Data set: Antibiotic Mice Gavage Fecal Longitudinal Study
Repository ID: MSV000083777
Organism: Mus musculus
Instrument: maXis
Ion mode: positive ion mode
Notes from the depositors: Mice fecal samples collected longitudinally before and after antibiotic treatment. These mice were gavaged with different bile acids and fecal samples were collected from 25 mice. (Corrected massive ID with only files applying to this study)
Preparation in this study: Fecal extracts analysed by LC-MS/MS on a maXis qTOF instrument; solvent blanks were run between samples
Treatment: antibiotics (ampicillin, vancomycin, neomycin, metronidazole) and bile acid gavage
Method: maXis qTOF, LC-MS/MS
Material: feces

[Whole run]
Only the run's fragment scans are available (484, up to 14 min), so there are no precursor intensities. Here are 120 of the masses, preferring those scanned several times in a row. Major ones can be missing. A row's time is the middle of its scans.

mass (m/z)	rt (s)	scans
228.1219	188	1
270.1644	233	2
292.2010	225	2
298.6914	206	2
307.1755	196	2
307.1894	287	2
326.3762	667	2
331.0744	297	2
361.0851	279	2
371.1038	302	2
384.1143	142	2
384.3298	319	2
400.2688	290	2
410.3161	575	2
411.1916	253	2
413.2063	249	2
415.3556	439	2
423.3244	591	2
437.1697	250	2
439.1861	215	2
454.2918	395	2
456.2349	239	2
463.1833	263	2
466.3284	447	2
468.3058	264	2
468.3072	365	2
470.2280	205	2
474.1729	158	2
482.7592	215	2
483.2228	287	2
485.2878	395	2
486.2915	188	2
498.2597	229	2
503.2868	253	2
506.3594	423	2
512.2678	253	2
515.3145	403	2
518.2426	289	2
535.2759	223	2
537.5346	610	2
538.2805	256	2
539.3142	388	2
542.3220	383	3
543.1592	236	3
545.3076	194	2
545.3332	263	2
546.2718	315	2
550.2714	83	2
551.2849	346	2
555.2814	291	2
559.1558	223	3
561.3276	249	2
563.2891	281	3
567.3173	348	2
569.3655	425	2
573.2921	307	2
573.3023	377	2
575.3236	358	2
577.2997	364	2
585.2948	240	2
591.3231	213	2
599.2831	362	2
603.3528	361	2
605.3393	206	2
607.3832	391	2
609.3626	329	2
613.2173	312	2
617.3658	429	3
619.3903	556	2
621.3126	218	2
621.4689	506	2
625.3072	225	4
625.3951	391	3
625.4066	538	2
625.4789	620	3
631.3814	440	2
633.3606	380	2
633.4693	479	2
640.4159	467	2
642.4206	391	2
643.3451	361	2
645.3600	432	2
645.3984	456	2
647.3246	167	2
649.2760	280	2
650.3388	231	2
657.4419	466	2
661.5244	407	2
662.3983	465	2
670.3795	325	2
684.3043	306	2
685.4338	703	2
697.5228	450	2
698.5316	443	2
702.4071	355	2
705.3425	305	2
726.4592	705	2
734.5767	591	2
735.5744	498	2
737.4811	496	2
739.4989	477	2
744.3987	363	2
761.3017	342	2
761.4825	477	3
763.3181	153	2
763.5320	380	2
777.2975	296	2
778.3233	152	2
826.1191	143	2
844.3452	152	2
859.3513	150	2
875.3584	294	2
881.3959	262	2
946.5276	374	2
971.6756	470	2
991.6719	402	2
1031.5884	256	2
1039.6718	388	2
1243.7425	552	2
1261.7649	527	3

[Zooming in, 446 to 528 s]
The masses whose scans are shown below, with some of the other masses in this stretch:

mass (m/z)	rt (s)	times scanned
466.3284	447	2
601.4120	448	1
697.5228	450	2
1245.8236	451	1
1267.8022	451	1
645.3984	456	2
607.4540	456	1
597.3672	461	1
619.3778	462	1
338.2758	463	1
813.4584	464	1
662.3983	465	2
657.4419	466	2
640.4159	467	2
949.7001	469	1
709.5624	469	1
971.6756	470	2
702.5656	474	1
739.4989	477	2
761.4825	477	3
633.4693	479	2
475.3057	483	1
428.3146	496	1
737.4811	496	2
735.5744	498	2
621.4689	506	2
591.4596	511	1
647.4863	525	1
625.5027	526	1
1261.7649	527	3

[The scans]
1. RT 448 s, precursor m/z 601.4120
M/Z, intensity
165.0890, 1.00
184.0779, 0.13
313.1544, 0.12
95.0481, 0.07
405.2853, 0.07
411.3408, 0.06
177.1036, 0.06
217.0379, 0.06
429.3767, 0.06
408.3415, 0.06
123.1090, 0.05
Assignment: Best ion formula, uncertain: C36H57O7+. A better scan would help confirm this. Some main peaks are unassigned, so the spectrum may be mixed.

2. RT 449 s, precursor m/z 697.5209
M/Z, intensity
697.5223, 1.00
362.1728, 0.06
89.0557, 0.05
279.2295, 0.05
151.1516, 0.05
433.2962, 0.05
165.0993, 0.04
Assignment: A weak lead: PE-Cer 35:1;O2, C37H75N2O6P, [M+Na]+. Another ion of the same compound would help confirm this.
Annotated peaks:
165.0993 C7H14N2NaO+
279.2295 C16H32NaO2+
697.5223 C37H75N2NaO6P+ (precursor)

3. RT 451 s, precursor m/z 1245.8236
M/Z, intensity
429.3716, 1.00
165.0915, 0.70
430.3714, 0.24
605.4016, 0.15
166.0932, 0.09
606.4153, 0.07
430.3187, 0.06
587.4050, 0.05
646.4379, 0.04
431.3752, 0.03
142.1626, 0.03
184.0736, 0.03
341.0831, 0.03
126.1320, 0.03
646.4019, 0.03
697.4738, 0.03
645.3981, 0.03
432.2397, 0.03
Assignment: Best ion formula, uncertain: C70H117O18+. Another ion of the same compound would help confirm this.
Annotated peaks:
165.0915 C10H13O2+
429.3716 C29H49O2+

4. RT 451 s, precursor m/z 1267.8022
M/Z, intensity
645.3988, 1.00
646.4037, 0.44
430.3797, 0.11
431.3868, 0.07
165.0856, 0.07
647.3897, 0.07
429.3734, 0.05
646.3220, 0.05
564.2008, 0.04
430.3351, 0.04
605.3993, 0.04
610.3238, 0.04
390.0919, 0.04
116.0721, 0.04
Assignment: Best ion formula, uncertain: C70H116NaO18+. Some main peaks are unassigned, so the spectrum may be mixed.

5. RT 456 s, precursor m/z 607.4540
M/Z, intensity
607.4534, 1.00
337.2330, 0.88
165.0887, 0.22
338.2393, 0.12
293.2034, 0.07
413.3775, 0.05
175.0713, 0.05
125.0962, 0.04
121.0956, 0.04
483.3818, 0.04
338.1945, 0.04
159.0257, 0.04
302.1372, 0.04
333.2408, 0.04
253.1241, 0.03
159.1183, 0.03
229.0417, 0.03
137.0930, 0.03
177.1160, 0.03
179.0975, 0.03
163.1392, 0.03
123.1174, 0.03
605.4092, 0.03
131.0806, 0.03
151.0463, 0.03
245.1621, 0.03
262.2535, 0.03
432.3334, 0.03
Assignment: Best ion formula, uncertain: C34H64NaO7+.
Annotated peaks:
125.0962 C8H13O+
159.0257 C4H8NaO5+
165.0887 C8H14NaO2+
337.2330 C18H34NaO4+
483.3818 C32H51O3+
607.4534 C34H64NaO7+ (precursor)

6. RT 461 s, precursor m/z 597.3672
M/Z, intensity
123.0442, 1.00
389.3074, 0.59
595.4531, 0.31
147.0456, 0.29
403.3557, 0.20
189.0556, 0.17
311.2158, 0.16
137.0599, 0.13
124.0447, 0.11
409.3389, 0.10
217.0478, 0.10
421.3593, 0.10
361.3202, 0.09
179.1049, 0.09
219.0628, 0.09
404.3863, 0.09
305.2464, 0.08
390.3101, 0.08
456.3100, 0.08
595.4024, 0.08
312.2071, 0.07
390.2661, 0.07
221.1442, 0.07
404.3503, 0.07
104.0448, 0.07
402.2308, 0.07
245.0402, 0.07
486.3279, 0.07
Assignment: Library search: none. No formula scored well. Small ions: 123.0442 C7H7O2+.

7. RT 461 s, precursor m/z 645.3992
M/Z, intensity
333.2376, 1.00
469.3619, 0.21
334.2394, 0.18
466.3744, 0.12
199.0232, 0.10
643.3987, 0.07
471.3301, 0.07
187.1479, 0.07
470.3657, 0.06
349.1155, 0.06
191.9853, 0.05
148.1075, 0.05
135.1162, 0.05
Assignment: Best ion formula, uncertain: C35H58NaO9+. A better scan would help confirm this.

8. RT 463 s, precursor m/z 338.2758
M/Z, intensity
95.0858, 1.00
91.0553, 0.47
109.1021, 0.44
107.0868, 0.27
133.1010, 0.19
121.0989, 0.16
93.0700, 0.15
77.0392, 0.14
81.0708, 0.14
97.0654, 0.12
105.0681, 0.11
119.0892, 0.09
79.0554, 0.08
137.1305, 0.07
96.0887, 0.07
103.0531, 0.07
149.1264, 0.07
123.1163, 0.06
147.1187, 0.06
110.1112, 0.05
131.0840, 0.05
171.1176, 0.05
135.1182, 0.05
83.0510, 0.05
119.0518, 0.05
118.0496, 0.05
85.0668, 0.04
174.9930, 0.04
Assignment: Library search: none. No formula scored well. Small ions: 133.1010 C10H13+, 123.1163 C9H15+, 97.0654 C6H9O+, 95.0858 C7H11+, 93.0700 C7H9+, 77.0392 C6H5+.

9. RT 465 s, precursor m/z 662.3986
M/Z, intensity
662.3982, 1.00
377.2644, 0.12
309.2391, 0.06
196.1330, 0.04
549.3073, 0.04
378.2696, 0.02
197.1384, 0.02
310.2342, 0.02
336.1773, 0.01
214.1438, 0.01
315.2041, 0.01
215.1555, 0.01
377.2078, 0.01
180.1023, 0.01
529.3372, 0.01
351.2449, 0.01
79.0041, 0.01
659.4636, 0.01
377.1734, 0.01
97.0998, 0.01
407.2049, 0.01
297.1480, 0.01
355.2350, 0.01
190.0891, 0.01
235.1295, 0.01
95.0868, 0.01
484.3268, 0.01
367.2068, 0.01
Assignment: [M+Na]+ of C33H57N3O9; best candidate, uncertain: Enniatin B, CC(C)C1OC(=O)C(C(C)C)N(C)C(=O)C(C(C)C)OC(=O)C(C(C)C)N(C)C(=O)C(C(C)C)OC(=O)C(C(C)C)N(C)C1=O.
Ranked candidates for C33H57N3O9 [M+Na]+:
0.58 Enniatin B, CC(C)C1OC(=O)C(C(C)C)N(C)C(=O)C(C(C)C)OC(=O)C(C(C)C)N(C)C(=O)C(C(C)C)OC(=O)C(C(C)C)N(C)C1=O
0.42 not listed
Annotated peaks:
180.1023 C10H14NO2+
196.1330 C11H18NO2+
214.1438 C11H20NO3+
297.1480 C19H21O3+
315.2041 C17H28N2NaO2+
355.2350 C20H32N2NaO2+
367.2068 C15H31N2O8+
377.2078 C20H29N2O5+
484.3268 C26H46NO7+
549.3073 C30H45O9+
662.3982 C33H57N3NaO9+ (precursor)

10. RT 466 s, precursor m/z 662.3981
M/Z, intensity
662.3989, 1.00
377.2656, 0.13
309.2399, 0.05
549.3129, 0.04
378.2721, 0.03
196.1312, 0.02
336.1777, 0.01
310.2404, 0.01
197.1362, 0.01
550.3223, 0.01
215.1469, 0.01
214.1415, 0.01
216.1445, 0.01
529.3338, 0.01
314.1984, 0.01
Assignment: [M+Na]+ of C33H57N3O9; a weak lead is Enniatin B, CC(C)C1OC(=O)C(C(C)C)N(C)C(=O)C(C(C)C)OC(=O)C(C(C)C)N(C)C(=O)C(C(C)C)OC(=O)C(C(C)C)N(C)C1=O or something close to it. A better scan would help confirm this.
Ranked candidates for C33H57N3O9 [M+Na]+:
0.23 Enniatin B, CC(C)C1OC(=O)C(C(C)C)N(C)C(=O)C(C(C)C)OC(=O)C(C(C)C)N(C)C(=O)C(C(C)C)OC(=O)C(C(C)C)N(C)C1=O
0.03 CCC(C)C1OC(=O)C(C(C)C)N(C)C(=O)C(C(C)C)OC(=O)C(C(C)C)N(C)C(=O)C(C(C)C)OC(=O)C(C(C)C)NC1=O
0.74 not listed
Annotated peaks:
196.1312 C9H19NNaO2+
214.1415 C9H21NNaO3+
309.2399 C17H34NaO3+
378.2721 C19H37N3NaO3+
529.3338 C26H50NaO9+
549.3129 C27H46N2NaO8+
662.3989 C33H57N3NaO9+ (precursor)

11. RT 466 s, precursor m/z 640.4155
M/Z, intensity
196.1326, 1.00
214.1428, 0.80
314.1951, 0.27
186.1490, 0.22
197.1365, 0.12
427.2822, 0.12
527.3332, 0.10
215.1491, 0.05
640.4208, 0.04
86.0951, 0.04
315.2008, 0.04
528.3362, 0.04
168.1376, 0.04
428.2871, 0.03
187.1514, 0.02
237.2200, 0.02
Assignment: Elutes with scan 9, and together they fit one molecule, C33H57N3O9, as [M+Na]+ there and [M+H]+ here. Neutral formula C33H57N3O9 ([M+H]+); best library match Enniatin B, SMILES CC(C)C1OC(=O)C(C(C)C)N(C)C(=O)C(C(C)C)OC(=O)C(C(C)C)N(C)C(=O)C(C(C)C)OC(=O)C(C(C)C)N(C)C1=O.
Annotated peaks:
168.1376 C10H18NO+
186.1490 C10H20NO2+
196.1326 C11H18NO2+
214.1428 C11H20NO3+
314.1951 C16H28NO5+
527.3332 C27H47N2O8+
640.4208 C33H58N3O9+ (precursor)

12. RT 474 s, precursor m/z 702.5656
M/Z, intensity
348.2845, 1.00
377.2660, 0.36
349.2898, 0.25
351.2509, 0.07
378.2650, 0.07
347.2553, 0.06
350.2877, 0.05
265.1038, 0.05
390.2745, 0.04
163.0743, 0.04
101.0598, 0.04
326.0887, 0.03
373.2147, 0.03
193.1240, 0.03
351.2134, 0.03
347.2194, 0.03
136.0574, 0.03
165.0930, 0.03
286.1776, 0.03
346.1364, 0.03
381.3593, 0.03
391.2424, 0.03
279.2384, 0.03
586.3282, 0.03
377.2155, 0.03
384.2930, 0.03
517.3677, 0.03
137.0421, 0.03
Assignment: Best ion formula, uncertain: C43H76NO6+. A better scan would help confirm this.

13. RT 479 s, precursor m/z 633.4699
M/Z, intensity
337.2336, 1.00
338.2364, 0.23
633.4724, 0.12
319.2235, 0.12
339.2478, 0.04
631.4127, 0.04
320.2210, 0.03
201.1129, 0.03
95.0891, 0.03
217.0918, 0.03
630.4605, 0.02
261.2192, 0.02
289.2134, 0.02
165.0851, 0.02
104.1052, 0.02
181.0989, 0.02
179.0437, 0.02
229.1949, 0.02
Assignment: Best ion formula, uncertain: C36H66NaO7+. A better scan would help confirm this.
Annotated peaks:
319.2235 C18H32NaO3+
337.2336 C18H34NaO4+
633.4724 C36H66NaO7+ (precursor)

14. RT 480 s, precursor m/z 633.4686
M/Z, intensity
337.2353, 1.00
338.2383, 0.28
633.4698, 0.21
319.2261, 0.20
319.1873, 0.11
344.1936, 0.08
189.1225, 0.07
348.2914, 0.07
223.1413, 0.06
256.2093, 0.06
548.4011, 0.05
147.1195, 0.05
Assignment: Best ion formula, uncertain: C36H66NaO7+. A better scan would help confirm this.
Annotated peaks:
319.1873 C17H28NaO4+
319.2261 C20H31O3+
337.2353 C18H34NaO4+
633.4698 C36H66NaO7+ (precursor)

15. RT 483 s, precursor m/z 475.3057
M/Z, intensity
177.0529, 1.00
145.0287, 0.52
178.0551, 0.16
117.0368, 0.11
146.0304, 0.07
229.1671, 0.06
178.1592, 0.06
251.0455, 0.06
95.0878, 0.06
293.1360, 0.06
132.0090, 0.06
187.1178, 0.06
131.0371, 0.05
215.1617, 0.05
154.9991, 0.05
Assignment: Best ion formula, uncertain: C28H43O6+. A better scan would help confirm this.

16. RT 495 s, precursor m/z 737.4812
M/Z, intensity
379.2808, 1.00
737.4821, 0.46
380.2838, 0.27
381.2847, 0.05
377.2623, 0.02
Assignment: Likely formula C40H66N4O7 ([M+Na]+, ion C40H66N4NaO7+). Another ion of the same compound would help confirm this.

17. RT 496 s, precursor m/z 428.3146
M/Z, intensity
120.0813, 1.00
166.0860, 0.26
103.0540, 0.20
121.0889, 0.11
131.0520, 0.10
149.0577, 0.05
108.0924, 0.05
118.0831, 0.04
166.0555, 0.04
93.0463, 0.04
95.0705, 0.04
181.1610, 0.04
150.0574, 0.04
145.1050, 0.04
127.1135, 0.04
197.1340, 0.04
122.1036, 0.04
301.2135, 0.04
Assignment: Likely formula C27H41NO3 ([M+H]+, ion C27H42NO3+). A better scan would help confirm this.
Annotated peaks:
103.0540 C8H7+
120.0813 C8H10N+
121.0889 C8H11N+•
166.0860 C9H12NO2+

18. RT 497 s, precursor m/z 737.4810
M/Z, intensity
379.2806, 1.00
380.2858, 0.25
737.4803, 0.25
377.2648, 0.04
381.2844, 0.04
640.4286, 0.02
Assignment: Likely formula C40H66N4O7 ([M+Na]+, ion C40H66N4NaO7+). Likely class: Polypeptides. Another ion of the same compound would help confirm this.

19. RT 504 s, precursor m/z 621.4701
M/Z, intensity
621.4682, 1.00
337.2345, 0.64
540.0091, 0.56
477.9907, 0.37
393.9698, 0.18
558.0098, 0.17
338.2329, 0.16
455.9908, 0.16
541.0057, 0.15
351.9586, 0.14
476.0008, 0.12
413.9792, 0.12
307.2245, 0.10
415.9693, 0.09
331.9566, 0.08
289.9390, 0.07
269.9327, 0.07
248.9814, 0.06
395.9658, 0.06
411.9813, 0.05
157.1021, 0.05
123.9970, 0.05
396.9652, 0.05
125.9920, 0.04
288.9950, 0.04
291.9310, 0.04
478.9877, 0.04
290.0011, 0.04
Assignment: Best ion formula, uncertain: C35H66NaO7+. A better scan would help confirm this. Some main peaks are unassigned, so the spectrum may be mixed.

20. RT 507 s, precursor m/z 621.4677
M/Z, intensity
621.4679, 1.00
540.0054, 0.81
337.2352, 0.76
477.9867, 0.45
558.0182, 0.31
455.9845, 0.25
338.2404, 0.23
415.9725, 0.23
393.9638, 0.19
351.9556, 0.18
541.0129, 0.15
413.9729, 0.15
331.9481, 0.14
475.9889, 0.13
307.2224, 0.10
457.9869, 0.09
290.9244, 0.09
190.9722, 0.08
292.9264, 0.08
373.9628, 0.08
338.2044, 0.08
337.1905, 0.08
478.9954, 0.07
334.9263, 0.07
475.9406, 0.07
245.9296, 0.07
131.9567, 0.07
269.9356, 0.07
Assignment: Best ion formula, uncertain: C35H66NaO7+. A better scan would help confirm this. Some main peaks are unassigned, so the spectrum may be mixed.

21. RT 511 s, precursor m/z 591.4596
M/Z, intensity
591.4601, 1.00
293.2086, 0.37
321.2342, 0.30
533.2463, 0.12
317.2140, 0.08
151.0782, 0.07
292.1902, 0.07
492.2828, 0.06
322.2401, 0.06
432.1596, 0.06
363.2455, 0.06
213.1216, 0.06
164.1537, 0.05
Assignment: Best ion formula, uncertain: C34H64NaO6+. A better scan would help confirm this.

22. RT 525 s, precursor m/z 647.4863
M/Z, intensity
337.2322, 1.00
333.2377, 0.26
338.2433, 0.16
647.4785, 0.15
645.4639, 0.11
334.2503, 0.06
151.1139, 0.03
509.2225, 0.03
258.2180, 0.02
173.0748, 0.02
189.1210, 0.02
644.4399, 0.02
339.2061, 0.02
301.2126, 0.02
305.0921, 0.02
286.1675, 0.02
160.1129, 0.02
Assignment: Best ion formula, uncertain: C37H68NaO7+. Another ion of the same compound would help confirm this.

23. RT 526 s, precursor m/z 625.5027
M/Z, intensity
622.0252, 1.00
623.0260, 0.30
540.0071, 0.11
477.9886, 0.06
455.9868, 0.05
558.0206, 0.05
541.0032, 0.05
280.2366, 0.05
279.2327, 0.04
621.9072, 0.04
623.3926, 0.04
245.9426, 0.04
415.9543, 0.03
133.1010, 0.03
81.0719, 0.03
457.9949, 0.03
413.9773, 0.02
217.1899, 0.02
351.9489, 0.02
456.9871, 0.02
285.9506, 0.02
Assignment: Best ion formula, uncertain: C37H69O7+. Another ion of the same compound would help confirm this. Some main peaks are unassigned, so the spectrum may be mixed.

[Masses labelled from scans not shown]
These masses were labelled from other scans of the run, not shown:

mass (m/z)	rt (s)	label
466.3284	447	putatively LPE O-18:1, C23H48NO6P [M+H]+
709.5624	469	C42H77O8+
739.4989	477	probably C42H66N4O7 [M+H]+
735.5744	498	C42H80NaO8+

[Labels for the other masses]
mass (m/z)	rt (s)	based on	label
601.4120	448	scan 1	tentatively C36H57O7+ (the spectrum may be mixed)
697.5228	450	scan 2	tentatively PE-Cer 35:1;O2, C37H75N2O6P [M+Na]+
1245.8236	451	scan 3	tentatively C70H117O18+
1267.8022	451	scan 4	tentatively C70H116NaO18+ (the spectrum may be mixed)
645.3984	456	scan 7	tentatively C35H58NaO9+
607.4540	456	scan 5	tentatively C34H64NaO7+
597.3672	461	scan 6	unassigned
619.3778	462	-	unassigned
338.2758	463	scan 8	unassigned
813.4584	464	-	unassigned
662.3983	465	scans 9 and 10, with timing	probably [M+Na]+ of the molecule that gives 640.4159 (putatively Enniatin B)
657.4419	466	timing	probably [M+NH4]+ of the molecule that gives 640.4159 (putatively Enniatin B)
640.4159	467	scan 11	putatively Enniatin B, C33H57N3O9 [M+H]+
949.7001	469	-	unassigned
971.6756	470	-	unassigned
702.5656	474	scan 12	tentatively C43H76NO6+
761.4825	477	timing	probably [M+Na]+ of the molecule that gives 739.4989 (C42H66N4O7)
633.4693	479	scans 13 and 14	tentatively C36H66NaO7+
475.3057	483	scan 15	tentatively C28H43O6+
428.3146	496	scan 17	probably C27H41NO3 [M+H]+
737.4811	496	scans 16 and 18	probably C40H66N4O7 [M+Na]+
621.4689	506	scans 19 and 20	tentatively C35H66NaO7+ (the spectrum may be mixed)
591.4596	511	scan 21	tentatively C34H64NaO6+
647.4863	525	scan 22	tentatively C37H68NaO7+
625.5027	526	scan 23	tentatively C37H69O7+ (the spectrum may be mixed)
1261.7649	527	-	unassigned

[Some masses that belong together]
- At 467 s, 3 masses probably come from one molecule, putatively Enniatin B (C33H57N3O9): 640.4159 [M+H]+, 662.3983 [M+Na]+ and 657.4419 [M+NH4]+.
- At 477 s, 2 masses probably come from one molecule, C42H66N4O7: 739.4989 [M+H]+ and 761.4825 [M+Na]+.